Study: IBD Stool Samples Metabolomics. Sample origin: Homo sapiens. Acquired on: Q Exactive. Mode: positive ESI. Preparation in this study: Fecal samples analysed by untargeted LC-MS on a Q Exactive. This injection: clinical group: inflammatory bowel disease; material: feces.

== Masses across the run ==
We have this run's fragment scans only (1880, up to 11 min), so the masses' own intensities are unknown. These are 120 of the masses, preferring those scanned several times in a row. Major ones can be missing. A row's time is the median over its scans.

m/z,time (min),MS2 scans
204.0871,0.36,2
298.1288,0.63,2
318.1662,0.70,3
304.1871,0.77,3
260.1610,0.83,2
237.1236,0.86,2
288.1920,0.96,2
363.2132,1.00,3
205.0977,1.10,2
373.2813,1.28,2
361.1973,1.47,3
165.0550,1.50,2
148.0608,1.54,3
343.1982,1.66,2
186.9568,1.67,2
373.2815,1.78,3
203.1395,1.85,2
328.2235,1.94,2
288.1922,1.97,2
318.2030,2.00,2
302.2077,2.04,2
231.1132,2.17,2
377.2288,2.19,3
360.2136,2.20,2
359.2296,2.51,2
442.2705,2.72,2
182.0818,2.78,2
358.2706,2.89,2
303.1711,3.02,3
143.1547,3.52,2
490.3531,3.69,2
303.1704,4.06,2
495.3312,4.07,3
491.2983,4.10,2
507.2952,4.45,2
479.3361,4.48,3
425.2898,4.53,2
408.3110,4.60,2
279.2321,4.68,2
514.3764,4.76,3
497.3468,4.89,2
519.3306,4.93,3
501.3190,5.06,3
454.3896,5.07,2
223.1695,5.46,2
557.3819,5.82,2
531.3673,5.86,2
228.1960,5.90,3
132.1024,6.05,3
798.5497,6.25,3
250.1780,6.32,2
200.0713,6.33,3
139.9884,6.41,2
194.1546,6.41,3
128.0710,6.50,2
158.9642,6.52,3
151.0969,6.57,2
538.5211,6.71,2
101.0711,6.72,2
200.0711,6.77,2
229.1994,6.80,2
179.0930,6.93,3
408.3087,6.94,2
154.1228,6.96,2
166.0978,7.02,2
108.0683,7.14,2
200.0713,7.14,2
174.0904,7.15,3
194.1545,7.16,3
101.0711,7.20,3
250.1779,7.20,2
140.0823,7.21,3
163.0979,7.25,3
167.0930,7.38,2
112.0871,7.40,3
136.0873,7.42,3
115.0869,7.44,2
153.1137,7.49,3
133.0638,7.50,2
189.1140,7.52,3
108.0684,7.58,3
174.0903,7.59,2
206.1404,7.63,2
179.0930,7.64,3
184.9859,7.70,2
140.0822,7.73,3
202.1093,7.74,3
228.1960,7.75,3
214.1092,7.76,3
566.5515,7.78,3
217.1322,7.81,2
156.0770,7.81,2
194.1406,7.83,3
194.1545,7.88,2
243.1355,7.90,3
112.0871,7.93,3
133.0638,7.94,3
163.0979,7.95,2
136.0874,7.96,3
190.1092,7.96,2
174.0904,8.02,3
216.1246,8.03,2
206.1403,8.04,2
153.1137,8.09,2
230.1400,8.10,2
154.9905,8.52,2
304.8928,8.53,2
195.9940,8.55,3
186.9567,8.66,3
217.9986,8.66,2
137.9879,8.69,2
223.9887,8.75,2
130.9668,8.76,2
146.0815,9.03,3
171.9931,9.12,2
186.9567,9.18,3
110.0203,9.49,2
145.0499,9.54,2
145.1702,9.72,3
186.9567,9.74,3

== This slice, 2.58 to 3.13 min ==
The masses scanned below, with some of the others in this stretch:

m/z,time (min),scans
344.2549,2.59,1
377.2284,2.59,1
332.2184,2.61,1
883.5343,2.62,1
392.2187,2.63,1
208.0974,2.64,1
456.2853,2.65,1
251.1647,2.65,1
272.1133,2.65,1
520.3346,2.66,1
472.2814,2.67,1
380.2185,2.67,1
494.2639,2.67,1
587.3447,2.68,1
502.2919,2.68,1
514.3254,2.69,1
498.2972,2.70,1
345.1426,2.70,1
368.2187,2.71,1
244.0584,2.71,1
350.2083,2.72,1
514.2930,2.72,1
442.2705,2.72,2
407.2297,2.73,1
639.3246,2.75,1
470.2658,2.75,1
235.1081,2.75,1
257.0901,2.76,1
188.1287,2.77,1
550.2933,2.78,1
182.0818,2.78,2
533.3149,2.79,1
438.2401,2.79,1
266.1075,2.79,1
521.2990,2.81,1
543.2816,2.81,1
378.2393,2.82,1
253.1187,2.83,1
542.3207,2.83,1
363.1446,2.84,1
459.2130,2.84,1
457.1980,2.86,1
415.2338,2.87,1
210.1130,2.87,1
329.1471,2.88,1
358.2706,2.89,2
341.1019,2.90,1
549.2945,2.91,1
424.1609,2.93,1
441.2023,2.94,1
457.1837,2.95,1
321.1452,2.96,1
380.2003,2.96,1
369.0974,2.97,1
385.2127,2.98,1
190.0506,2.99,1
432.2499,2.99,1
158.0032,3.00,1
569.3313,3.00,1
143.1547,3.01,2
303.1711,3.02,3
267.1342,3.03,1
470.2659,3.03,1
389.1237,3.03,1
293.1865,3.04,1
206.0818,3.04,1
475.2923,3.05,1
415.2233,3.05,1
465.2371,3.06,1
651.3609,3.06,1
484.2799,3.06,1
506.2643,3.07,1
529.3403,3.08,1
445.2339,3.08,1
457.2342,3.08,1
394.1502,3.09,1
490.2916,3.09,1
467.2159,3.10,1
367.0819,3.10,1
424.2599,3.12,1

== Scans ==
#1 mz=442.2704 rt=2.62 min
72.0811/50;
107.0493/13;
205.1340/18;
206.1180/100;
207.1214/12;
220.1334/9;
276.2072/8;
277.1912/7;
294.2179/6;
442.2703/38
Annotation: The ion is C25H36N3O4+. (p = 0.99). Likely class: Phenols.
Peak assignments: m/z 72.0811 C4H10N+; m/z 107.0493 C7H7O+; m/z 205.1340 C12H17N2O+; m/z 206.1180 C12H16NO2+; m/z 220.1334 C13H18NO2+; m/z 276.2072 C16H26N3O+ loss of C9H10O3; m/z 277.1912 C16H25N2O2+ loss of C9H11NO2; m/z 294.2179 C16H28N3O2+ loss of C9H8O2; m/z 442.2703 C25H36N3O4+ precursor

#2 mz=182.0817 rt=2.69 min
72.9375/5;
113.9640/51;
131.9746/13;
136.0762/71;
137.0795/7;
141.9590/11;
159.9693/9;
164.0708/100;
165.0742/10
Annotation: Ion C9H12NO3+, likely [M+H]+ of C9H11NO3; structure open. (p = 0.90).
Peak assignments: m/z 136.0762 C8H10NO+ loss of CH2O2; m/z 164.0708 C9H10NO2+ loss of H2O

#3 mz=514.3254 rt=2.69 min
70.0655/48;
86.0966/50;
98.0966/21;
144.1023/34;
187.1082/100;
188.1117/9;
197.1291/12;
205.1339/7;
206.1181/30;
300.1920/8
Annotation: Best ion formula, uncertain: C24H44N5O7+. (p = 0.67).
Peak assignments: m/z 70.0655 C4H8N+; m/z 86.0966 C5H12N+; m/z 98.0966 C6H12N+; m/z 144.1023 C7H14NO2+; m/z 187.1082 C8H15N2O3+; m/z 197.1291 C10H17N2O2+; m/z 205.1339 C12H17N2O+; m/z 206.1181 C12H16NO2+; m/z 300.1920 C14H26N3O4+

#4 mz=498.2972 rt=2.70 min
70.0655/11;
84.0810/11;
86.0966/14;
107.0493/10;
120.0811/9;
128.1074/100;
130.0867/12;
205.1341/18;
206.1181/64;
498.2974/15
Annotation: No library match. Tentative formulas, best first: C28H40N3O5+, score 0.38. Low-mass fragments fit 130.0867 C6H12NO2+, 128.1074 C7H14NO+, 120.0811 C8H10N+, 107.0493 C7H7O+, 86.0966 C5H12N+, 84.0810 C5H10N+, 70.0655 C4H8N+.

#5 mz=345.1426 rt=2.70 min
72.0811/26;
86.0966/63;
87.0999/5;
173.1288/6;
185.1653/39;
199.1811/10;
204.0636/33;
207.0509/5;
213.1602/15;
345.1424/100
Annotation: Best ion formula, uncertain: C16H22N2NaO5+. This ion alone may not settle the call. (p = 0.64).
Peak assignments: m/z 72.0811 C4H10N+; m/z 86.0966 C5H12N+; m/z 173.1288 C8H17N2O2+ loss of C8H5NaO3; m/z 204.0636 C9H11NNaO3+ loss of C7H11NO2; m/z 345.1424 C16H22N2NaO5+ precursor

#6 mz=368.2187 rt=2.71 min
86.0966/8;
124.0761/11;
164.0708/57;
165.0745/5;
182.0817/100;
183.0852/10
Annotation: The ion is C18H30N3O5+. This ion alone may not settle the call. (p = 0.91).
Peak assignments: m/z 86.0966 C5H12N+; m/z 124.0761 C7H10NO+; m/z 164.0708 C9H10NO2+; m/z 182.0817 C9H12NO3+ loss of C9H18N2O2

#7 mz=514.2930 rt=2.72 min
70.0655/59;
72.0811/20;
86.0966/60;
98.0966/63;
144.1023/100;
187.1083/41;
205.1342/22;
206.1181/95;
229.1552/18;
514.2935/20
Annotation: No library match. Formula: undetermined. Low-mass fragments fit 144.1023 C7H14NO2+, 98.0966 C6H12N+, 86.0966 C5H12N+, 72.0811 C4H10N+, 70.0655 C4H8N+.

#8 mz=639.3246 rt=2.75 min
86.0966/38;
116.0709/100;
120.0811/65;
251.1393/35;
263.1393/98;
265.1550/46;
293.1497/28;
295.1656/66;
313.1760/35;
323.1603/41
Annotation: Ion C30H47N4O11+, likely [M+H]+ of C30H46N4O11; structure open. (p = 0.96). Likely class: Carboxylic acids and derivatives.
Structure candidates for C30H46N4O11 [M+H]+, most likely first: CC(C)CC(NC(=O)C(NCC(=O)C(O)C(O)C(O)CO)C(C)O)C(=O)NC(Cc1ccccc1)C(=O)N1CCCC1C(=O)O (in silico) (0.18); none of these (0.82)
Peak assignments: m/z 86.0966 C5H12N+; m/z 116.0709 C5H10NO2+; m/z 120.0811 C8H10N+; m/z 251.1393 C13H19N2O3+; m/z 263.1393 C14H19N2O3+; m/z 265.1550 C14H21N2O3+; m/z 293.1497 C15H21N2O4+; m/z 295.1656 C15H23N2O4+; m/z 313.1760 C15H25N2O5+; m/z 323.1603 C16H23N2O5+

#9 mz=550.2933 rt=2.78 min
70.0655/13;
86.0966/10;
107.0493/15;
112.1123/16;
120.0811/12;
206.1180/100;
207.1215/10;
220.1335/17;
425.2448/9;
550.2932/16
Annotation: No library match. Tentative formulas, best first: C31H40N3O6+, score 0.08. Low-mass fragments fit 120.0811 C8H10N+, 112.1123 C7H14N+, 107.0493 C7H7O+, 86.0966 C5H12N+, 70.0655 C4H8N+.

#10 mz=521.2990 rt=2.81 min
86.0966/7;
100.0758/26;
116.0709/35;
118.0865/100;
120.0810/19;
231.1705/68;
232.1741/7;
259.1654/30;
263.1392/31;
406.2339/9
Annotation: Ion C26H41N4O7+, likely [M+H]+ of C26H40N4O7; structure open. (p = 0.99). Likely class: Carboxylic acids and derivatives.
Peak assignments: m/z 86.0966 C5H12N+; m/z 100.0758 C5H10NO+; m/z 116.0709 C5H10NO2+; m/z 118.0865 C5H12NO2+; m/z 120.0810 C8H10N+; m/z 231.1705 C11H23N2O3+; m/z 259.1654 C12H23N2O4+; m/z 263.1392 C14H19N2O3+; m/z 406.2339 C21H32N3O5+ loss of C5H9NO2

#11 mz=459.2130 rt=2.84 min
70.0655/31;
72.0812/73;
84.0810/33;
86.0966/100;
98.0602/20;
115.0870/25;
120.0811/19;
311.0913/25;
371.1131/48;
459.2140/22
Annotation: Best ion formula, uncertain: C24H31N2O7+. (p = 0.59).
Peak assignments: m/z 70.0655 C4H8N+; m/z 72.0812 C4H10N+; m/z 84.0810 C5H10N+; m/z 86.0966 C5H12N+; m/z 98.0602 C5H8NO+; m/z 115.0870 C5H11N2O+; m/z 120.0811 C8H10N+; m/z 311.0913 C18H15O5+ loss of C6H16N2O2; m/z 371.1131 C20H19O7+ loss of C4H12N2; m/z 459.2140 C24H31N2O7+ precursor

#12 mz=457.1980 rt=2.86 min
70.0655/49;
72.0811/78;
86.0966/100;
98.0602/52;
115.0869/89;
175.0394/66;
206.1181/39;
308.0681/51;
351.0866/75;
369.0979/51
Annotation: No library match. Tentative formulas, best first: C24H29N2O7+, score 0.62. Top candidate: [M+H]+ of C24H28N2O7. Under C24H29N2O7+: fragment formulas: 369.0979 C20H17O7+, 206.1181 C12H16NO2+, 175.0394 C10H7O3+, 115.0869 C5H11N2O+, 98.0602 C5H8NO+, 86.0966 C5H12N+, 72.0811 C4H10N+, 70.0655 C4H8N+.

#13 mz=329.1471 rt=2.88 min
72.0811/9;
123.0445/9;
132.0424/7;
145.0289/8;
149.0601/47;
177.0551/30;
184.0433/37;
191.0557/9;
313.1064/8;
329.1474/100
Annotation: The ion is C16H22N2NaO4+. This ion alone may not settle the call. (p = 0.92).
Peak assignments: m/z 72.0811 C4H10N+; m/z 123.0445 C7H7O2+; m/z 132.0424 C6H7NNaO+ loss of C10H15NO3; m/z 145.0289 C9H5O2+ loss of C7H17N2NaO2; m/z 149.0601 C9H9O2+ loss of C7H13N2NaO2; m/z 177.0551 C10H9O3+ loss of C6H13N2NaO; m/z 191.0557 C8H10NNaO3+•; m/z 329.1474 C16H22N2NaO4+ precursor

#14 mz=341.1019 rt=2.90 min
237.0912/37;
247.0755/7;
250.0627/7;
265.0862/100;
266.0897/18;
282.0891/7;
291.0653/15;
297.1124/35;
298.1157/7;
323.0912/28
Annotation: Ion C19H17O6+, likely [M+H]+ of C19H16O6; structure open. (p = 0.96).
Peak assignments: m/z 237.0912 C16H13O2+ loss of C3H4O4; m/z 247.0755 C17H11O2+ loss of C2H6O4; m/z 265.0862 C17H13O3+ loss of C2H4O3; m/z 291.0653 C18H11O4+; m/z 297.1124 C18H17O4+ loss of CO2; m/z 323.0912 C19H15O5+ loss of H2O

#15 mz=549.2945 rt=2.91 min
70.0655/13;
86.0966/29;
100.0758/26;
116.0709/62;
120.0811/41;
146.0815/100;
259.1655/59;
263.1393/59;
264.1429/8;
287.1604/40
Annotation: Ion C27H41N4O8+, likely [M+H]+ of C27H40N4O8; structure open. (p = 0.96). Likely class: Carboxylic acids and derivatives.
Peak assignments: m/z 70.0655 C4H8N+; m/z 86.0966 C5H12N+; m/z 100.0758 C5H10NO+; m/z 116.0709 C5H10NO2+; m/z 120.0811 C8H10N+; m/z 146.0815 C6H12NO3+; m/z 259.1655 C12H23N2O4+; m/z 263.1393 C14H19N2O3+; m/z 287.1604 C13H23N2O5+

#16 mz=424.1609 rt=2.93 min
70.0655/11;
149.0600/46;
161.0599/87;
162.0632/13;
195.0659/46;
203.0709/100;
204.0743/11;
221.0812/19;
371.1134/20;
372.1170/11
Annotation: Ion C20H26NO9+, likely [M+NH4]+ of C20H22O9; structure open. (p = 0.96).
Structure candidates for C20H22O9 [M+NH4]+, most likely first: COc1cc(C(O)C(Oc2ccc(CCC(=O)O)cc2OC)C(=O)O)ccc1O (in silico) (0.15); COC(=O)C(c1ccc(O)c(OC)c1)C(CO)Oc1ccc(C(=O)O)cc1OC (0.03); none of these (0.82)
Peak assignments: m/z 149.0600 C9H9O2+; m/z 161.0599 C10H9O2+; m/z 195.0659 C10H11O4+; m/z 203.0709 C12H11O3+; m/z 221.0812 C12H13O4+; m/z 371.1134 C20H19O7+ loss of 2 H2O + NH3

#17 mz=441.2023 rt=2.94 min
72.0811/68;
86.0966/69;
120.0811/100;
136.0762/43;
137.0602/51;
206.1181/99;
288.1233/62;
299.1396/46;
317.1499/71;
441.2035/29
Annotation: Best ion formula, uncertain: C24H29N2O6+. (p = 0.79).
Peak assignments: m/z 72.0811 C4H10N+; m/z 86.0966 C5H12N+; m/z 120.0811 C8H10N+; m/z 136.0762 C8H10NO+; m/z 137.0602 C8H9O2+; m/z 206.1181 C12H16NO2+; m/z 288.1233 C16H18NO4+ loss of C8H11NO2; m/z 299.1396 C17H19N2O3+ loss of C7H10O3; m/z 317.1499 C17H21N2O4+ loss of C7H8O2; m/z 441.2035 C24H29N2O6+ precursor

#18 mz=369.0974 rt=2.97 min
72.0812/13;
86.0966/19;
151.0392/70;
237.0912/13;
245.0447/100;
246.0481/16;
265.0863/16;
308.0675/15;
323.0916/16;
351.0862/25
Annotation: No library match. Tentative formulas, best first: C12H21N2O9S+, score 0.36. Mass differences fit H2O to 351.0862, CH2O2 to 323.0916. Low-mass fragments fit 86.0966 C5H12N+, 72.0812 C4H10N+.

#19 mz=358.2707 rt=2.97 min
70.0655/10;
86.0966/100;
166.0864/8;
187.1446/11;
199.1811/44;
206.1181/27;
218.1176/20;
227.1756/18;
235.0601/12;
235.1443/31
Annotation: Ion C18H36N3O4+, likely [M+H]+ of C18H35N3O4; structure open. (p = 0.94).
Peak assignments: m/z 70.0655 C4H8N+; m/z 86.0966 C5H12N+; m/z 166.0864 C9H12NO2+; m/z 187.1446 C9H19N2O2+ loss of C9H17NO2; m/z 199.1811 C11H23N2O+ loss of C7H13NO3; m/z 227.1756 C12H23N2O2+ loss of C6H13NO2

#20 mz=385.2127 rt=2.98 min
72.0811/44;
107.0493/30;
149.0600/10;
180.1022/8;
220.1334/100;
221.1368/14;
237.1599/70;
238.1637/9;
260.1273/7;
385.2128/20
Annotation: The ion is C22H29N2O4+. (p = 0.98).
Peak assignments: m/z 72.0811 C4H10N+; m/z 107.0493 C7H7O+; m/z 149.0600 C9H9O2+; m/z 180.1022 C10H14NO2+; m/z 220.1334 C13H18NO2+ loss of C9H11NO2; m/z 237.1599 C13H21N2O2+ loss of C9H8O2; m/z 385.2128 C22H29N2O4+ precursor

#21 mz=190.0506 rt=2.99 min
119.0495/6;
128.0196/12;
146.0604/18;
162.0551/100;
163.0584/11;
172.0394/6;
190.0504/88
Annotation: The ion is C10H8NO3+. (p = 1.00). Likely class: Quinolines and derivatives. Possibly formed in the source.
Peak assignments: m/z 119.0495 C8H7O+ loss of C2HNO2; m/z 146.0604 C9H8NO+ loss of CO2; m/z 162.0551 C9H8NO2+ loss of CO; m/z 172.0394 C10H6NO2+ loss of H2O; m/z 190.0504 C10H8NO3+ precursor

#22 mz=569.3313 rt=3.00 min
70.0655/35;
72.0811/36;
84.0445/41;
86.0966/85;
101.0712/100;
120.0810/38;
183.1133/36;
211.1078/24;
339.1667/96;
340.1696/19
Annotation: Ion C26H45N6O8+, likely [M+H]+ of C26H44N6O8; structure open. (p = 0.90).
Structure candidates for C26H44N6O8 [M+H]+, most likely first: CCC(C)C(NC(=O)C(CCC(N)=O)NC(=O)C(NC(=O)C1CCC(=O)N1)C(C)C)C(=O)NC(C(=O)O)C(C)C (in silico) (0.06); CC(C)CC(NC(=O)C(CCC(N)=O)NC(=O)C(NC(=O)C1CCC(=O)N1)C(C)C)C(=O)NC(C(=O)O)C(C)C (in silico) (0.05); none of these (0.89)
Peak assignments: m/z 70.0655 C4H8N+; m/z 72.0811 C4H10N+; m/z 84.0445 C4H6NO+; m/z 86.0966 C5H12N+; m/z 101.0712 C4H9N2O+; m/z 120.0810 C8H10N+; m/z 183.1133 C9H15N2O2+; m/z 211.1078 C10H15N2O3+; m/z 339.1667 C15H23N4O5+

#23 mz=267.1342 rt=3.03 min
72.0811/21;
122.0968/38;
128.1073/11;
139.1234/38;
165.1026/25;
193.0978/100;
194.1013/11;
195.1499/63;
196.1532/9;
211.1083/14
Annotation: Best ion formula, uncertain: C13H19N2O4+. (p = 0.57).
Peak assignments: m/z 72.0811 C4H10N+ loss of C9H9NO4; m/z 122.0968 C8H12N+ loss of C5H7NO4; m/z 128.1073 C7H14NO+ loss of C6H5NO3; m/z 139.1234 C8H15N2+ loss of C5H4O4; m/z 165.1026 C9H13N2O+ loss of C4H6O3; m/z 193.0978 C10H13N2O2+ loss of C3H6O2; m/z 195.1499 C11H19N2O+ loss of C2O3; m/z 211.1083 C10H15N2O3+ loss of C3H4O

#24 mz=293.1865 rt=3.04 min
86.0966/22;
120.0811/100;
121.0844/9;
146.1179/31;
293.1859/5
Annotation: Ion C16H25N2O3+, likely [M+H]+ of C16H24N2O3; structure open. (p = 0.97). Likely class: Carboxylic acids and derivatives.
Structure candidates for C16H24N2O3 [M+H]+, most likely first: COC(=O)C(CC(C)C)NC(=O)C(N)Cc1ccccc1 (0.46); COC(=O)C(Cc1ccccc1)NC(=O)C(N)CC(C)C (0.07); CCC(C)C(NC(=O)C(N)Cc1ccccc1)C(=O)OC (in silico) (0.03); none of these (0.44)
Peak assignments: m/z 86.0966 C5H12N+; m/z 120.0811 C8H10N+ loss of C8H15NO3; m/z 146.1179 C7H16NO2+ loss of C9H9NO; m/z 293.1859 C16H25N2O3+ precursor

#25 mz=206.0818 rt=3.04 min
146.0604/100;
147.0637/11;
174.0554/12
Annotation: Probably not a sample metabolite as such: calcium adduct ion, CaC5H16N3O3+. (p = 0.82)

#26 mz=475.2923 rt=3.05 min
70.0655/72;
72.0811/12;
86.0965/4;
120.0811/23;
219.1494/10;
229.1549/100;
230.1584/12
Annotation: The ion is C25H39N4O5+. (p = 1.00). Likely class: Polypeptides.
Peak assignments: m/z 70.0655 C4H8N+; m/z 72.0811 C4H10N+; m/z 86.0965 C5H12N+; m/z 120.0811 C8H10N+; m/z 219.1494 C13H19N2O+; m/z 229.1549 C11H21N2O3+

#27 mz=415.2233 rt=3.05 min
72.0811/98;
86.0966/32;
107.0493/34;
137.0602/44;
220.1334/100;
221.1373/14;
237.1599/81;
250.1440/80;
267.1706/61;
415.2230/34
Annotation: Ion C23H31N2O5+, likely [M+H]+ of C23H30N2O5; structure open. (p = 0.99). Likely class: Phenols.
Structure candidates for C23H30N2O5 [M+H]+, most likely first: COc1cc(CCC(=O)NCCCCNC(=O)CCc2ccc(O)cc2)ccc1O (in silico) (0.21); none of these (0.79)
Peak assignments: m/z 72.0811 C4H10N+; m/z 86.0966 C5H12N+; m/z 107.0493 C7H7O+; m/z 137.0602 C8H9O2+; m/z 220.1334 C13H18NO2+ loss of C10H13NO3; m/z 237.1599 C13H21N2O2+ loss of C10H10O3; m/z 250.1440 C14H20NO3+ loss of C9H11NO2; m/z 267.1706 C14H23N2O3+ loss of C9H8O2; m/z 415.2230 C23H31N2O5+ precursor

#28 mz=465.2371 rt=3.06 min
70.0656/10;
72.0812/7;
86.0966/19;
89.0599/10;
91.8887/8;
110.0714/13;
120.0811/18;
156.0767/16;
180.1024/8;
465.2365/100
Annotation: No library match. Formula: undetermined. Low-mass fragments fit 156.0767 C6H10N3O2+, 120.0811 C8H10N+, 110.0714 C5H8N3+, 89.0599 C4H9O2+, 86.0966 C5H12N+, 72.0812 C4H10N+, 70.0656 C4H8N+.

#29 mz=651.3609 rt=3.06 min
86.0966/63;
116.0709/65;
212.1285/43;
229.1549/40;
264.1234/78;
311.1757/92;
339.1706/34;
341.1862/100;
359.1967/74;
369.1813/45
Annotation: Best ion formula, uncertain: C32H51N4O10+. (p = 0.64).
Peak assignments: m/z 86.0966 C5H12N+; m/z 116.0709 C5H10NO2+; m/z 212.1285 C11H18NO3+; m/z 229.1549 C11H21N2O3+; m/z 264.1234 C14H18NO4+; m/z 311.1757 C19H23N2O2+; m/z 339.1706 C20H23N2O3+; m/z 341.1862 C20H25N2O3+; m/z 359.1967 C20H27N2O4+; m/z 369.1813 C21H25N2O4+

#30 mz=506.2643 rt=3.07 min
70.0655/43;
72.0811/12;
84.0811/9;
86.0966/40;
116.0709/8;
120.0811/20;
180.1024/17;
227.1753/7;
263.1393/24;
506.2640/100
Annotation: Tentatively CC(=O)NCCCCN(CCCNC(=O)CCc1ccc(O)cc1)C(=O)CCc1ccc(O)cc1 (C27H37N3O5, [M+Na]+). This ion alone may not settle the call. (p = 0.59).
Peak assignments: m/z 70.0655 C4H8N+; m/z 72.0811 C4H10N+; m/z 84.0811 C5H10N+; m/z 86.0966 C5H12N+; m/z 116.0709 C5H10NO2+; m/z 120.0811 C8H10N+; m/z 180.1024 C10H14NO2+; m/z 227.1753 C12H23N2O2+; m/z 263.1393 C14H19N2O3+; m/z 506.2640 C27H37N3NaO5+ precursor

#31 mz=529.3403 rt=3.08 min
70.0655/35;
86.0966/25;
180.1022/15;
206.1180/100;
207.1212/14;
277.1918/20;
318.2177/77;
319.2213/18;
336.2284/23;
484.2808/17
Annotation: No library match. Formula: undetermined. Low-mass fragments fit 86.0966 C5H12N+, 70.0655 C4H8N+.

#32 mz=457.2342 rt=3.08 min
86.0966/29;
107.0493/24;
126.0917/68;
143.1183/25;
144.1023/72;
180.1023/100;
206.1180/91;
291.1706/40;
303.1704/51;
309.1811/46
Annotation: Best ion formula, uncertain: C25H33N2O6+. (p = 0.50).
Structure candidates for C25H32N2O6 [M+H]+, most likely first: O=C(O)CCCN(CCCNC(=O)CCc1ccc(O)cc1)C(=O)CCc1ccc(O)cc1 (in silico) (0.12); none of these (0.88)
Peak assignments: m/z 86.0966 C5H12N+; m/z 107.0493 C7H7O+; m/z 126.0917 C7H12NO+; m/z 143.1183 C7H15N2O+; m/z 144.1023 C7H14NO2+; m/z 180.1023 C10H14NO2+; m/z 206.1180 C12H16NO2+; m/z 291.1706 C16H23N2O3+ loss of C9H10O3; m/z 303.1704 C17H23N2O3+ loss of C8H10O3; m/z 309.1811 C16H25N2O4+ loss of C9H8O2

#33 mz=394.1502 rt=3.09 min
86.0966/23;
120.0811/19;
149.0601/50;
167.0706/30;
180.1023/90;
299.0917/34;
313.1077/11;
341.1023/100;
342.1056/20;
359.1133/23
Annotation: Best ion formula, uncertain: C19H24NO8+. (p = 0.88).
Peak assignments: m/z 149.0601 C9H9O2+; m/z 167.0706 C9H11O3+; m/z 180.1023 C10H14NO2+; m/z 299.0917 C17H15O5+; m/z 313.1077 C18H17O5+; m/z 341.1023 C19H17O6+ loss of 2 H2O + NH3; m/z 359.1133 C19H19O7+ loss of H2O + NH3

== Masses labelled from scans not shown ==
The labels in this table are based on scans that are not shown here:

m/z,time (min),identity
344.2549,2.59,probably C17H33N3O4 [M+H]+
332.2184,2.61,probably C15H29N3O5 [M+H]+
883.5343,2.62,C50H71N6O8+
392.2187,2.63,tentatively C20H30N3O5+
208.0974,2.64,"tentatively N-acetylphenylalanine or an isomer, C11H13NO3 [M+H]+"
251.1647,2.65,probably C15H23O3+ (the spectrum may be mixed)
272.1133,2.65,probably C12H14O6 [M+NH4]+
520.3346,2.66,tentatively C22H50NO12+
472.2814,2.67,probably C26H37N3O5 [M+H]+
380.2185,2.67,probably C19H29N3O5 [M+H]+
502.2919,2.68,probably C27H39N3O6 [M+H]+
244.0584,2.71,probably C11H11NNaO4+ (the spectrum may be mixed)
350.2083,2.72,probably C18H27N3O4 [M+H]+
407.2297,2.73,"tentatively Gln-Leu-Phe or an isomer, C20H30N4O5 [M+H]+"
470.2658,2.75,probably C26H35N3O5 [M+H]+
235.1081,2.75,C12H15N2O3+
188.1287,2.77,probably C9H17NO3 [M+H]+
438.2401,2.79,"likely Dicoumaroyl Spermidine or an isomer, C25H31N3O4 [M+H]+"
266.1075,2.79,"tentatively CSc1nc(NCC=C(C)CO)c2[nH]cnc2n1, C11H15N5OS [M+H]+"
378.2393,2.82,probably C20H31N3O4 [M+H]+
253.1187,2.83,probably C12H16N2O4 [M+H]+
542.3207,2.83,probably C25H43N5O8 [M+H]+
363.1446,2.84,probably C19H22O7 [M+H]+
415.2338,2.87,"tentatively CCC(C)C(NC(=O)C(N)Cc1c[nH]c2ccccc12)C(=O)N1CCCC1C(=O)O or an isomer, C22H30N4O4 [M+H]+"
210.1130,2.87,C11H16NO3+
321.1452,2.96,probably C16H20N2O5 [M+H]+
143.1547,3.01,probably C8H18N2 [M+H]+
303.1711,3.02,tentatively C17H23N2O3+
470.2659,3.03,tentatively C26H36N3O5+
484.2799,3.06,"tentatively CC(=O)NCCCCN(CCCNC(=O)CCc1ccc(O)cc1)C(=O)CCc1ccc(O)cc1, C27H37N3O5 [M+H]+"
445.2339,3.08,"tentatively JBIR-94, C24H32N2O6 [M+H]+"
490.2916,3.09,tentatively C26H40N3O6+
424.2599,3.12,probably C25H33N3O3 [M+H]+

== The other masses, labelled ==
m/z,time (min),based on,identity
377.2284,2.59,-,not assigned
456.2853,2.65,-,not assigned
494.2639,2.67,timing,probably [M+Na]+ of the molecule that gives 472.2814 (C26H37N3O5)
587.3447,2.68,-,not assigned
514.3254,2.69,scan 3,tentatively C24H44N5O7+
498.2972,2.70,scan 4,not assigned
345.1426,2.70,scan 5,tentatively C16H22N2NaO5+
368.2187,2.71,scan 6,probably C18H30N3O5+
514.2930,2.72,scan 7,not assigned
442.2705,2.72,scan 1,C25H36N3O4+
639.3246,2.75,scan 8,probably C30H46N4O11 [M+H]+
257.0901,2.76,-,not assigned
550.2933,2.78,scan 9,not assigned
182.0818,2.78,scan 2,probably C9H11NO3 [M+H]+
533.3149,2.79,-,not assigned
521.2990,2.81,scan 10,probably C26H40N4O7 [M+H]+
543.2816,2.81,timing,probably [M+Na]+ of the molecule that gives 521.2990 (C26H40N4O7)
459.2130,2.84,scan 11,tentatively C24H31N2O7+
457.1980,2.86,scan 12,not assigned
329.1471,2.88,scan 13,probably C16H22N2NaO4+
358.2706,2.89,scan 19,probably C18H35N3O4 [M+H]+
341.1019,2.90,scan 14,probably C19H16O6 [M+H]+
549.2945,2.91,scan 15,probably C27H40N4O8 [M+H]+
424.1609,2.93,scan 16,probably C20H22O9 [M+NH4]+
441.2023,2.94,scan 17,tentatively C24H29N2O6+
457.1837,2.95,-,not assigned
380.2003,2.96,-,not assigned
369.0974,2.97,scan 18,not assigned
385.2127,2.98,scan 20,C22H29N2O4+
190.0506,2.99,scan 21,C10H8NO3+
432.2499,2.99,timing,probably [M+NH4]+ of the molecule that gives 415.2233 (C23H30N2O5)
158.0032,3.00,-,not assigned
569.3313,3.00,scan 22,probably C26H44N6O8 [M+H]+
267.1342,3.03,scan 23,tentatively C13H19N2O4+
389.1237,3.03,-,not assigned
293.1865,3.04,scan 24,probably C16H24N2O3 [M+H]+
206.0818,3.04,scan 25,probably a calcium adduct ion
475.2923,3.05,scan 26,C25H39N4O5+
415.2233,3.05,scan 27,probably C23H30N2O5 [M+H]+
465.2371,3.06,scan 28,not assigned
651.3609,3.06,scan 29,tentatively C32H51N4O10+
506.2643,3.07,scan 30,"tentatively CC(=O)NCCCCN(CCCNC(=O)CCc1ccc(O)cc1)C(=O)CCc1ccc(O)cc1, C27H37N3O5 [M+Na]+"
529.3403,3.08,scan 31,not assigned
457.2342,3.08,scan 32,tentatively C25H33N2O6+
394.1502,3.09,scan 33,tentatively C19H24NO8+
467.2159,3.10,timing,probably [M+Na]+ of the molecule that gives 445.2339 (tentatively JBIR-94)
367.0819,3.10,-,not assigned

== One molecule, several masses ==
- At 2.67 min, 2 masses probably come from one molecule, C26H37N3O5: 472.2814 [M+H]+ and 494.2639 [M+Na]+.
- At 2.81 min, 2 masses probably come from one molecule, C26H40N4O7: 521.2990 [M+H]+ and 543.2816 [M+Na]+.
- At 3.05 min, 2 masses probably come from one molecule, C23H30N2O5: 415.2233 [M+H]+ and 432.2499 [M+NH4]+.
- At 3.08 min, 2 masses probably come from one molecule, tentatively JBIR-94 (C24H32N2O6): 445.2339 [M+H]+ and 467.2159 [M+Na]+.